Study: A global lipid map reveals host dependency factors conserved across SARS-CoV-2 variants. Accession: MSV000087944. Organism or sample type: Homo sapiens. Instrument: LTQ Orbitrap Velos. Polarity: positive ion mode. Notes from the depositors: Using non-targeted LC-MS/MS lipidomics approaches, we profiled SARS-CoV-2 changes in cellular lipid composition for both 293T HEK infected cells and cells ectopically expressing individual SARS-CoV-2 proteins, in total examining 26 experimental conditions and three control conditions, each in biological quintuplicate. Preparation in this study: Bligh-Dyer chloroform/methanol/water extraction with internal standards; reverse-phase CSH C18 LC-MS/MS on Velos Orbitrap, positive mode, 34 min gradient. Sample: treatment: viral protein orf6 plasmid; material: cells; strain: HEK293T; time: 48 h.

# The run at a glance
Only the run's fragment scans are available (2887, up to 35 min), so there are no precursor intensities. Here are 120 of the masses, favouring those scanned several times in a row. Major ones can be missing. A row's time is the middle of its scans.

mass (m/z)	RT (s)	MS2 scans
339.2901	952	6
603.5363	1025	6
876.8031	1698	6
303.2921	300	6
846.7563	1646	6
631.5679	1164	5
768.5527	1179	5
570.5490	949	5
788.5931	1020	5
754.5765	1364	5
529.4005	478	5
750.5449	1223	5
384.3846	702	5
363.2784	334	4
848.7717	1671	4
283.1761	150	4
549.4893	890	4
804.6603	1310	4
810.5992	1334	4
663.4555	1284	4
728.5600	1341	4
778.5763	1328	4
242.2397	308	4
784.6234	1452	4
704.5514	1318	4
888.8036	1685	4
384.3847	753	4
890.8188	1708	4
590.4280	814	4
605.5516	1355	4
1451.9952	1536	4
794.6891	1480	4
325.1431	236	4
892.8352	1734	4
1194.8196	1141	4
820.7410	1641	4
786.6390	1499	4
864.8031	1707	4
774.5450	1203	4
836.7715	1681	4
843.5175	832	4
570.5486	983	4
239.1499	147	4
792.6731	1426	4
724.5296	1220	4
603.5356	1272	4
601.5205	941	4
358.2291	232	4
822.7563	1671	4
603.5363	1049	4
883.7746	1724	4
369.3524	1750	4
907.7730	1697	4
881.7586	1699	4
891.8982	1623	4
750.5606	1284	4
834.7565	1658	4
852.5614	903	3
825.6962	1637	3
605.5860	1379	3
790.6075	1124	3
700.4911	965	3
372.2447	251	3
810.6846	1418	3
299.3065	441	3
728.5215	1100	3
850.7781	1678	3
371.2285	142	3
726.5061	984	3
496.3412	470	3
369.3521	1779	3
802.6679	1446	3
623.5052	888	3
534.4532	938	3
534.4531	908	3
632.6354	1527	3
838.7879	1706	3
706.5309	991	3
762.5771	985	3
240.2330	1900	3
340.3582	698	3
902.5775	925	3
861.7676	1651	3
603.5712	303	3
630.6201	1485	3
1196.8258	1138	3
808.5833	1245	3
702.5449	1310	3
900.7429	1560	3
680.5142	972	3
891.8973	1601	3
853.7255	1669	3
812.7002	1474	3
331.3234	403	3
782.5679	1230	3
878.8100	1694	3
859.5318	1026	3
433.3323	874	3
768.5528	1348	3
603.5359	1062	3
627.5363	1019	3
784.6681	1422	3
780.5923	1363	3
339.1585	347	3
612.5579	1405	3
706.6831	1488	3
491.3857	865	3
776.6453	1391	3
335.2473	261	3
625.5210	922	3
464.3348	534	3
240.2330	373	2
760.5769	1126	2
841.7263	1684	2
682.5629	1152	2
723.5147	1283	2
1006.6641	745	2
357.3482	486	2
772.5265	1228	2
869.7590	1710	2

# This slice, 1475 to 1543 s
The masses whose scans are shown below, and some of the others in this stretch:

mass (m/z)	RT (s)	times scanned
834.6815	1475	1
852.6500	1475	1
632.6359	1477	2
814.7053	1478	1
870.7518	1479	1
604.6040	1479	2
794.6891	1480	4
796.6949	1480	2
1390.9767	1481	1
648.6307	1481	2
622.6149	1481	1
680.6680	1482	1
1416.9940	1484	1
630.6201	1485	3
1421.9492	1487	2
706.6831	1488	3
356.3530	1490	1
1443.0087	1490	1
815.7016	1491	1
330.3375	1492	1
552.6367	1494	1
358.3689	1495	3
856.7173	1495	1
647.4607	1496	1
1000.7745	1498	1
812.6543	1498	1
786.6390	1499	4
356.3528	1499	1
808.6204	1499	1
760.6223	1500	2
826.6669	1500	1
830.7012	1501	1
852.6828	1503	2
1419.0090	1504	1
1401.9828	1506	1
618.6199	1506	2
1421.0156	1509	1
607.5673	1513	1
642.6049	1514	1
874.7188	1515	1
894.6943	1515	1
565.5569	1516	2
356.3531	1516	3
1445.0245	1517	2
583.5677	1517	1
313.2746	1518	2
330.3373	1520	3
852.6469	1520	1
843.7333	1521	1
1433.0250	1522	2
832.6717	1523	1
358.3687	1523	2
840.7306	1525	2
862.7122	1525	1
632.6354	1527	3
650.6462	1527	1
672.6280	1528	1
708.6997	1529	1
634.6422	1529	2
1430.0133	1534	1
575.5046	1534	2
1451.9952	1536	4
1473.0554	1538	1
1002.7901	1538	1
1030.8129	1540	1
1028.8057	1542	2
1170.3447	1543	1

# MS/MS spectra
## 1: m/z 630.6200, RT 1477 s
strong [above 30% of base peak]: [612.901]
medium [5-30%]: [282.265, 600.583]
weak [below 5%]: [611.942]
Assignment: Ion formula C42H80NO2+; adduct and structure open. A better scan would help confirm this. Some main peaks are unassigned, so the spectrum may be mixed.

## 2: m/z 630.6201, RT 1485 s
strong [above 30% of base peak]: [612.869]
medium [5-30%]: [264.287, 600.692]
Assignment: Ion formula C42H80NO2+; adduct and structure open. A better scan would help confirm this. Some main peaks are unassigned, so the spectrum may be mixed.

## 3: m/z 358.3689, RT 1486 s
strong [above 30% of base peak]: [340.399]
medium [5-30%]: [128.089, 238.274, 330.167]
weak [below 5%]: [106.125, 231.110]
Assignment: Tentative composition C22H48NO2+.

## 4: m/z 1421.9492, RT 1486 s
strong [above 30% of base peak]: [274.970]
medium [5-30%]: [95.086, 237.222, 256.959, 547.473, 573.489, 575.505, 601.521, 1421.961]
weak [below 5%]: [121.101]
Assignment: Tentatively the lipid CL 68:5 (C77H140O17P2, [M+Na]+). This ion alone may not settle the call.
Peak assignments:
  m/z 1421.961 precursor
  m/z 274.970 C3H10NaO9P2+
  m/z 256.959 C3H8NaO8P2+
  m/z 237.222 C16H29O+
  m/z 121.101 C9H13+
  m/z 95.086 C7H11+

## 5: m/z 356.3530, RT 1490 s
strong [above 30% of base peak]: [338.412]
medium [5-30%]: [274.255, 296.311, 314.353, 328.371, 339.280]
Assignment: Ion formula C22H46NO2+; adduct and structure open. Some main peaks are unassigned, so the spectrum may be mixed.

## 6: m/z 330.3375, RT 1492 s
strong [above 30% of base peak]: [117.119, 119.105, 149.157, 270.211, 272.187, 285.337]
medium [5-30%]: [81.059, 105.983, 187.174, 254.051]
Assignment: Tentative composition C20H44NO2+. Some main peaks are unassigned, so the spectrum may be mixed.

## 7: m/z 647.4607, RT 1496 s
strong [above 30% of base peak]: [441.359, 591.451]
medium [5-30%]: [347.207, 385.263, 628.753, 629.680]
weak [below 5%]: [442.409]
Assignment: Ion formula C42H64O3P+; adduct and structure open. A better scan would help confirm this. Some main peaks are unassigned, so the spectrum may be mixed.

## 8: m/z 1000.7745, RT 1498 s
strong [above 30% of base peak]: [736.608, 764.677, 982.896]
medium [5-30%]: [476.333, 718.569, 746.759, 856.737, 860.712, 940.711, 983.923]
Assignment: Tentative composition C60H107NO8P+. A better scan would help confirm this.

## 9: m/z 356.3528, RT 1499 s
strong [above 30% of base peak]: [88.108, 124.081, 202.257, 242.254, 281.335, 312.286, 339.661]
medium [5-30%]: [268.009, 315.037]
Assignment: Ion formula C22H46NO2+; adduct and structure open. Some main peaks are unassigned, so the spectrum may be mixed.

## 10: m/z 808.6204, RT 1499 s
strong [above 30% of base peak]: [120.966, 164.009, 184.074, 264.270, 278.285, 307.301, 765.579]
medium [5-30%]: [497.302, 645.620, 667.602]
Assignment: Tentative composition C47H87NO7P+. A better scan would help confirm this.
Peak assignments:
  m/z 765.579 C45H82O7P+ (loss of C2H5N)
  m/z 667.602 C45H79O3+ (loss of C2H8NO4P)
  m/z 645.620 C43H81O3+ (loss of C4H6NO4P)
  m/z 307.301 C21H39O+
  m/z 278.285 C19H36N+
  m/z 264.270 C18H34N+
  m/z 184.074 C5H15NO4P+

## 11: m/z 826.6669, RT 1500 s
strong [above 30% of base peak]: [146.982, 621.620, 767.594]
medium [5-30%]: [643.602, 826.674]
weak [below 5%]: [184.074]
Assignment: Likely formula C46H94NO7P ([M+Na]+, ion C46H94NNaO7P+). Class: Glycerophospholipids.
Peak assignments:
  m/z 826.674 precursor
  m/z 767.594 C43H85NaO7P+ (loss of C3H9N)
  m/z 621.620 C41H81O3+
  m/z 146.982 C2H5NaO4P+

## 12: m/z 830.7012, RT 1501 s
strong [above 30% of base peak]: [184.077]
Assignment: Tentative composition C48H97NO7P+.

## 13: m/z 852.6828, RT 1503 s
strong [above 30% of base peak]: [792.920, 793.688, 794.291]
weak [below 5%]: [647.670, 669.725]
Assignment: Tentative composition C48H96NNaO7P+. A better scan would help confirm this.

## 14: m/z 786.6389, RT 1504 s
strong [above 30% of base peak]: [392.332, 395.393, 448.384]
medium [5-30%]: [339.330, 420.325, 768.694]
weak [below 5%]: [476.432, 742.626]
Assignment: Tentatively the lipid PE 40:0 (C45H90NO8P, [M+H-H2O]+).
Peak assignments:
  m/z 420.325 C22H47NO4P+
  m/z 392.332 C28H42N+

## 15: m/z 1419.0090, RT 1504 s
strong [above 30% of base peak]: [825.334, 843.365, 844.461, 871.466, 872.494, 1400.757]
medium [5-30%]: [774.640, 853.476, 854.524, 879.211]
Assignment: Tentative composition C77H146NO17P2+. Some main peaks are unassigned, so the spectrum may be mixed.

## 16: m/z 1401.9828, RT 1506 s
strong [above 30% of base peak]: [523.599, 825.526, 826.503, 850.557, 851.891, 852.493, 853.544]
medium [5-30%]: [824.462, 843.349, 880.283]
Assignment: Tentative composition C77H143O17P2+. This ion alone may not settle the call. Some main peaks are unassigned, so the spectrum may be mixed.

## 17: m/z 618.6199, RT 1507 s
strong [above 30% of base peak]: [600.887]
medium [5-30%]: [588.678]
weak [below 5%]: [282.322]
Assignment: Tentative composition C41H80NO2+. A better scan would help confirm this. Some main peaks are unassigned, so the spectrum may be mixed.

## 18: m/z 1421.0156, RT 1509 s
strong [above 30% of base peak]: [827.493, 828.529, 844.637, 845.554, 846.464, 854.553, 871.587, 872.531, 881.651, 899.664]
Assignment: Tentative composition C77H146NO17P2+. What was isolated is the M+2 isotope of that ion.

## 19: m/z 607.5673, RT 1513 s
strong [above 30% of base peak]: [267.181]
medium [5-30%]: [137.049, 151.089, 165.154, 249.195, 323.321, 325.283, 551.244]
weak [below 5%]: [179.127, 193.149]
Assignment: Tentative composition C39H75O4+. A better scan would help confirm this. Some main peaks are unassigned, so the spectrum may be mixed.

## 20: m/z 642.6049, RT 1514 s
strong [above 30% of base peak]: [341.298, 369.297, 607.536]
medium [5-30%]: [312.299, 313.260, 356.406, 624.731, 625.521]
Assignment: Tentative composition C39H80NO5+. Some main peaks are unassigned, so the spectrum may be mixed.

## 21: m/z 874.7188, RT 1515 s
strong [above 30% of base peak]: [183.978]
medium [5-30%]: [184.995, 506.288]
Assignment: Tentative composition C50H99NO8P+. What was isolated is the M+2 isotope of that ion.

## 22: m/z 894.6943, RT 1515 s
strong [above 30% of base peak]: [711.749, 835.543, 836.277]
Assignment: Ion formula C50H98NNaO8P+; adduct and structure open. This ion alone may not settle the call. Some main peaks are unassigned, so the spectrum may be mixed.

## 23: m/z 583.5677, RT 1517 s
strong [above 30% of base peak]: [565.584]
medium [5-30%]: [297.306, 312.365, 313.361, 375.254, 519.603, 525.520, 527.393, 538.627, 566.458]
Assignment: Ion formula C37H75O4+; adduct and structure open. A better scan would help confirm this. Some main peaks are unassigned, so the spectrum may be mixed.

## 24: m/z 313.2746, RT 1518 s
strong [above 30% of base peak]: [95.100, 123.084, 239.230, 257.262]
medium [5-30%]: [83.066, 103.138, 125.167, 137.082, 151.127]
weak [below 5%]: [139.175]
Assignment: Ion formula C19H37O3+; adduct and structure open. A better scan would help confirm this. Some main peaks are unassigned, so the spectrum may be mixed.

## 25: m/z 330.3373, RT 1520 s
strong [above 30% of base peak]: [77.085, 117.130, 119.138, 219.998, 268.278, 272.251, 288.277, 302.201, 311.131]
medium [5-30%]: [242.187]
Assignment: Ion formula C20H44NO2+; adduct and structure open. Some main peaks are unassigned, so the spectrum may be mixed.

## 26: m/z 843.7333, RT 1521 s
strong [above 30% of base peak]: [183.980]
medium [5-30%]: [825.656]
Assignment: Tentative composition C49H100N2O6P+. A better scan would help confirm this.

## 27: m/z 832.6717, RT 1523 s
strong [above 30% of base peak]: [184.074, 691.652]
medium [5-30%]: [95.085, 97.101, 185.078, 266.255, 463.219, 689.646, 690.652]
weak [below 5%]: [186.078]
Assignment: Tentative composition C47H93NO8P+. What was isolated is the M+2 isotope of that ion.

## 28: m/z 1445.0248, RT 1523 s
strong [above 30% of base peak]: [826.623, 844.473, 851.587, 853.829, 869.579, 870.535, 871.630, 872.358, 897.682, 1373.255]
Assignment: Tentative composition C79H148NO17P2+. A better scan would help confirm this. Some main peaks are unassigned, so the spectrum may be mixed.

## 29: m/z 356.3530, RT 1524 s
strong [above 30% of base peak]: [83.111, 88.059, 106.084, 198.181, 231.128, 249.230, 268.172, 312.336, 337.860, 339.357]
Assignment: Tentative composition C22H46NO2+. Some main peaks are unassigned, so the spectrum may be mixed.

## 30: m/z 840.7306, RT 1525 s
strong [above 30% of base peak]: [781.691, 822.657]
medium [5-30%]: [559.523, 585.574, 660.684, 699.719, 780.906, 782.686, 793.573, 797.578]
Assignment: Tentative composition C50H98NO8+.

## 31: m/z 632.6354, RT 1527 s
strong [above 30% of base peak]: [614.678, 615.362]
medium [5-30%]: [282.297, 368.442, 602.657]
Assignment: Likely inorganic or metal-containing ion.

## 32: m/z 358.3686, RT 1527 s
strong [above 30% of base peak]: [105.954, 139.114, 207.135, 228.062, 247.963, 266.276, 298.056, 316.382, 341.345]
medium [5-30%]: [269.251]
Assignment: Tentative composition C22H48NO2+.

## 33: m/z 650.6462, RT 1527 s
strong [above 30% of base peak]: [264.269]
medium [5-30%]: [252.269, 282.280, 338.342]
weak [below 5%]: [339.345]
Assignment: Fragments are those of a ceramide. Mass fits Cer 18:1;O2/24:0, C42H83NO3, as [M+H]+.
Peak assignments:
  m/z 338.342 C22H44NO+
  m/z 282.280 C18H36NO+
  m/z 264.269 C18H34N+
  m/z 252.269 C17H34N+

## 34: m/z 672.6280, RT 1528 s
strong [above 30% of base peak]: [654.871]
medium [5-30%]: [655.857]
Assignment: Elutes with scan 33, and together they fit one molecule, C42H83NO3, as [M+H]+ there and [M+Na]+ here. So this ion is probably C42H83NNaO3+.

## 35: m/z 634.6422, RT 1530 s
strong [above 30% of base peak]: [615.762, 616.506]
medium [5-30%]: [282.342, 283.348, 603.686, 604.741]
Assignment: Ion formula C42H82NO2+; adduct and structure open. What was isolated is the M+2 isotope of that ion.

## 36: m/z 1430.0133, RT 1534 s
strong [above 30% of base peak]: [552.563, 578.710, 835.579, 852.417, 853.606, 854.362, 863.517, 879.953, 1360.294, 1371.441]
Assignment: Tentative composition C79H147O17P2+. This ion alone may not settle the call. Some main peaks are unassigned, so the spectrum may be mixed.

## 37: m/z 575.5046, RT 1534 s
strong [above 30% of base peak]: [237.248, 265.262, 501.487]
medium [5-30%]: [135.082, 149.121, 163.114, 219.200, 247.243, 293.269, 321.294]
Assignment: Tentative composition C37H67O4+. A better scan would help confirm this. Some main peaks are unassigned, so the spectrum may be mixed.

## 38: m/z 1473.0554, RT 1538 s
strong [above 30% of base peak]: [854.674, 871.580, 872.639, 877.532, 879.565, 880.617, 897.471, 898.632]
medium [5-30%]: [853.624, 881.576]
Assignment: Tentative composition C81H152NO17P2+. Some main peaks are unassigned, so the spectrum may be mixed.

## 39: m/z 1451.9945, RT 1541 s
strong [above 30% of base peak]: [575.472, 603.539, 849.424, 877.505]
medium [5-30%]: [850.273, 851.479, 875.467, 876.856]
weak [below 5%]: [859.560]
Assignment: Tentative composition C79H146NaO17P2+. A better scan would help confirm this. Some main peaks are unassigned, so the spectrum may be mixed.

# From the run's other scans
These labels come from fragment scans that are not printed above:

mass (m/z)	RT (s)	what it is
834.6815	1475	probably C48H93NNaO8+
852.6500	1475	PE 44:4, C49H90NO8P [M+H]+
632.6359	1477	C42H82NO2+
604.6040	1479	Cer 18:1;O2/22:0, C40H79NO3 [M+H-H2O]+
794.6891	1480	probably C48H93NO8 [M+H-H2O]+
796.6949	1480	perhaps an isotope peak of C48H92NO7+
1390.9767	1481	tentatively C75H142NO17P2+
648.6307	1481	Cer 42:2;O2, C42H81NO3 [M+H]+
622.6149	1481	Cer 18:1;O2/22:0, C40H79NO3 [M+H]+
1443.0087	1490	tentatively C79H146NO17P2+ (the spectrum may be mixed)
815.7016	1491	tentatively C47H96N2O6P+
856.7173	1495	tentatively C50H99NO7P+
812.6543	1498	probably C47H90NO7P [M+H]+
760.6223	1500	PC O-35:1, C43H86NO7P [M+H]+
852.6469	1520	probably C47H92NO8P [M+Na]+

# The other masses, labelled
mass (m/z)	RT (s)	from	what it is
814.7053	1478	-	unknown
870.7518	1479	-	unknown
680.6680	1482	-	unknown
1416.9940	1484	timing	probably [M+NH4]+ of the molecule that gives 1421.9492 (tentatively CL 68:5)
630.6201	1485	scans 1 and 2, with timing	probably [M+H-H2O]+ of the molecule that gives 648.6307 (Cer 42:2;O2)
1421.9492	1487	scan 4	tentatively CL 68:5, C77H140O17P2 [M+Na]+
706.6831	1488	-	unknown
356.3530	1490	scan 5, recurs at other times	probably C22H46NO2+ (the spectrum may be mixed) (perhaps background, or a peak's tail)
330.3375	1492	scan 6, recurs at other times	tentatively C20H44NO2+ (the spectrum may be mixed) (perhaps background, or a peak's tail)
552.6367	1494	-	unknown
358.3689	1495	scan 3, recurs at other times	tentatively C22H48NO2+ (perhaps background, or a peak's tail)
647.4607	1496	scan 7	probably C42H64O3P+ (the spectrum may be mixed)
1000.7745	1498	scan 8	tentatively C60H107NO8P+
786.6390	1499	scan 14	tentatively PE 40:0, C45H90NO8P [M+H-H2O]+
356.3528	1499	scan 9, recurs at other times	probably C22H46NO2+ (the spectrum may be mixed) (perhaps background, or a peak's tail)
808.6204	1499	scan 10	tentatively C47H87NO7P+
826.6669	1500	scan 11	probably C46H94NO7P [M+Na]+
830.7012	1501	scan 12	tentatively C48H97NO7P+
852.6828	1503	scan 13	tentatively C48H96NNaO7P+
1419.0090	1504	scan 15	tentatively C77H146NO17P2+ (the spectrum may be mixed)
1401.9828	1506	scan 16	tentatively C77H143O17P2+ (the spectrum may be mixed)
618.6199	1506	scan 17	tentatively C41H80NO2+ (the spectrum may be mixed)
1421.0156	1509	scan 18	perhaps an isotope peak of C77H146NO17P2+
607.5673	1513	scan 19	tentatively C39H75O4+ (the spectrum may be mixed)
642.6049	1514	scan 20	tentatively C39H80NO5+ (the spectrum may be mixed)
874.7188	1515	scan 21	perhaps an isotope peak of C50H99NO8P+
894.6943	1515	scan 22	probably C50H98NNaO8P+ (the spectrum may be mixed)
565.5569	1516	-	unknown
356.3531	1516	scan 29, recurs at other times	tentatively C22H46NO2+ (the spectrum may be mixed) (perhaps background, or a peak's tail)
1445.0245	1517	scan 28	tentatively C79H148NO17P2+ (the spectrum may be mixed)
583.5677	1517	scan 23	probably C37H75O4+ (the spectrum may be mixed)
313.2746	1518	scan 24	probably C19H37O3+ (the spectrum may be mixed)
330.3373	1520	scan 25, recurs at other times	probably C20H44NO2+ (the spectrum may be mixed) (perhaps background, or a peak's tail)
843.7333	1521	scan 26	tentatively C49H100N2O6P+
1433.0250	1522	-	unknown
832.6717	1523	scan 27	perhaps an isotope peak of C47H93NO8P+
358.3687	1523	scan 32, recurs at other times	tentatively C22H48NO2+ (perhaps background, or a peak's tail)
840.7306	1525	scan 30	tentatively C50H98NO8+
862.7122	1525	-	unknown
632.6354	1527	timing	probably [M+H-H2O]+ of the molecule that gives 650.6462 (Cer 18:1;O2/24:0)
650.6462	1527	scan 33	Cer 18:1;O2/24:0, C42H83NO3 [M+H]+
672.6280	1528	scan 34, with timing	probably [M+Na]+ of the molecule that gives 650.6462 (Cer 18:1;O2/24:0)
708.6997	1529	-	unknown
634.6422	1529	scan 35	perhaps an isotope peak of C42H82NO2+
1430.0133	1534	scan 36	tentatively C79H147O17P2+ (the spectrum may be mixed)
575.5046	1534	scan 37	tentatively C37H67O4+ (the spectrum may be mixed)
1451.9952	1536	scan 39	tentatively C79H146NaO17P2+ (the spectrum may be mixed)
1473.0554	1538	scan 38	tentatively C81H152NO17P2+ (the spectrum may be mixed)
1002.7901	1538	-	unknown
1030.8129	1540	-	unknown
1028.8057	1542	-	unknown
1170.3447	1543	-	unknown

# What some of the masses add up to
- At 1481 s, 2 masses probably come from one molecule, Cer 42:2;O2 (C42H81NO3): 648.6307 [M+H]+ and 630.6201 [M+H-H2O]+.
- At 1487 s, 2 masses probably come from one molecule, tentatively CL 68:5 (C77H140O17P2): 1421.9492 [M+Na]+ and 1416.9940 [M+NH4]+.
- At 1527 s, 3 masses probably come from one molecule, Cer 18:1;O2/24:0 (C42H83NO3): 650.6462 [M+H]+, 672.6280 [M+Na]+ and 632.6354 [M+H-H2O]+.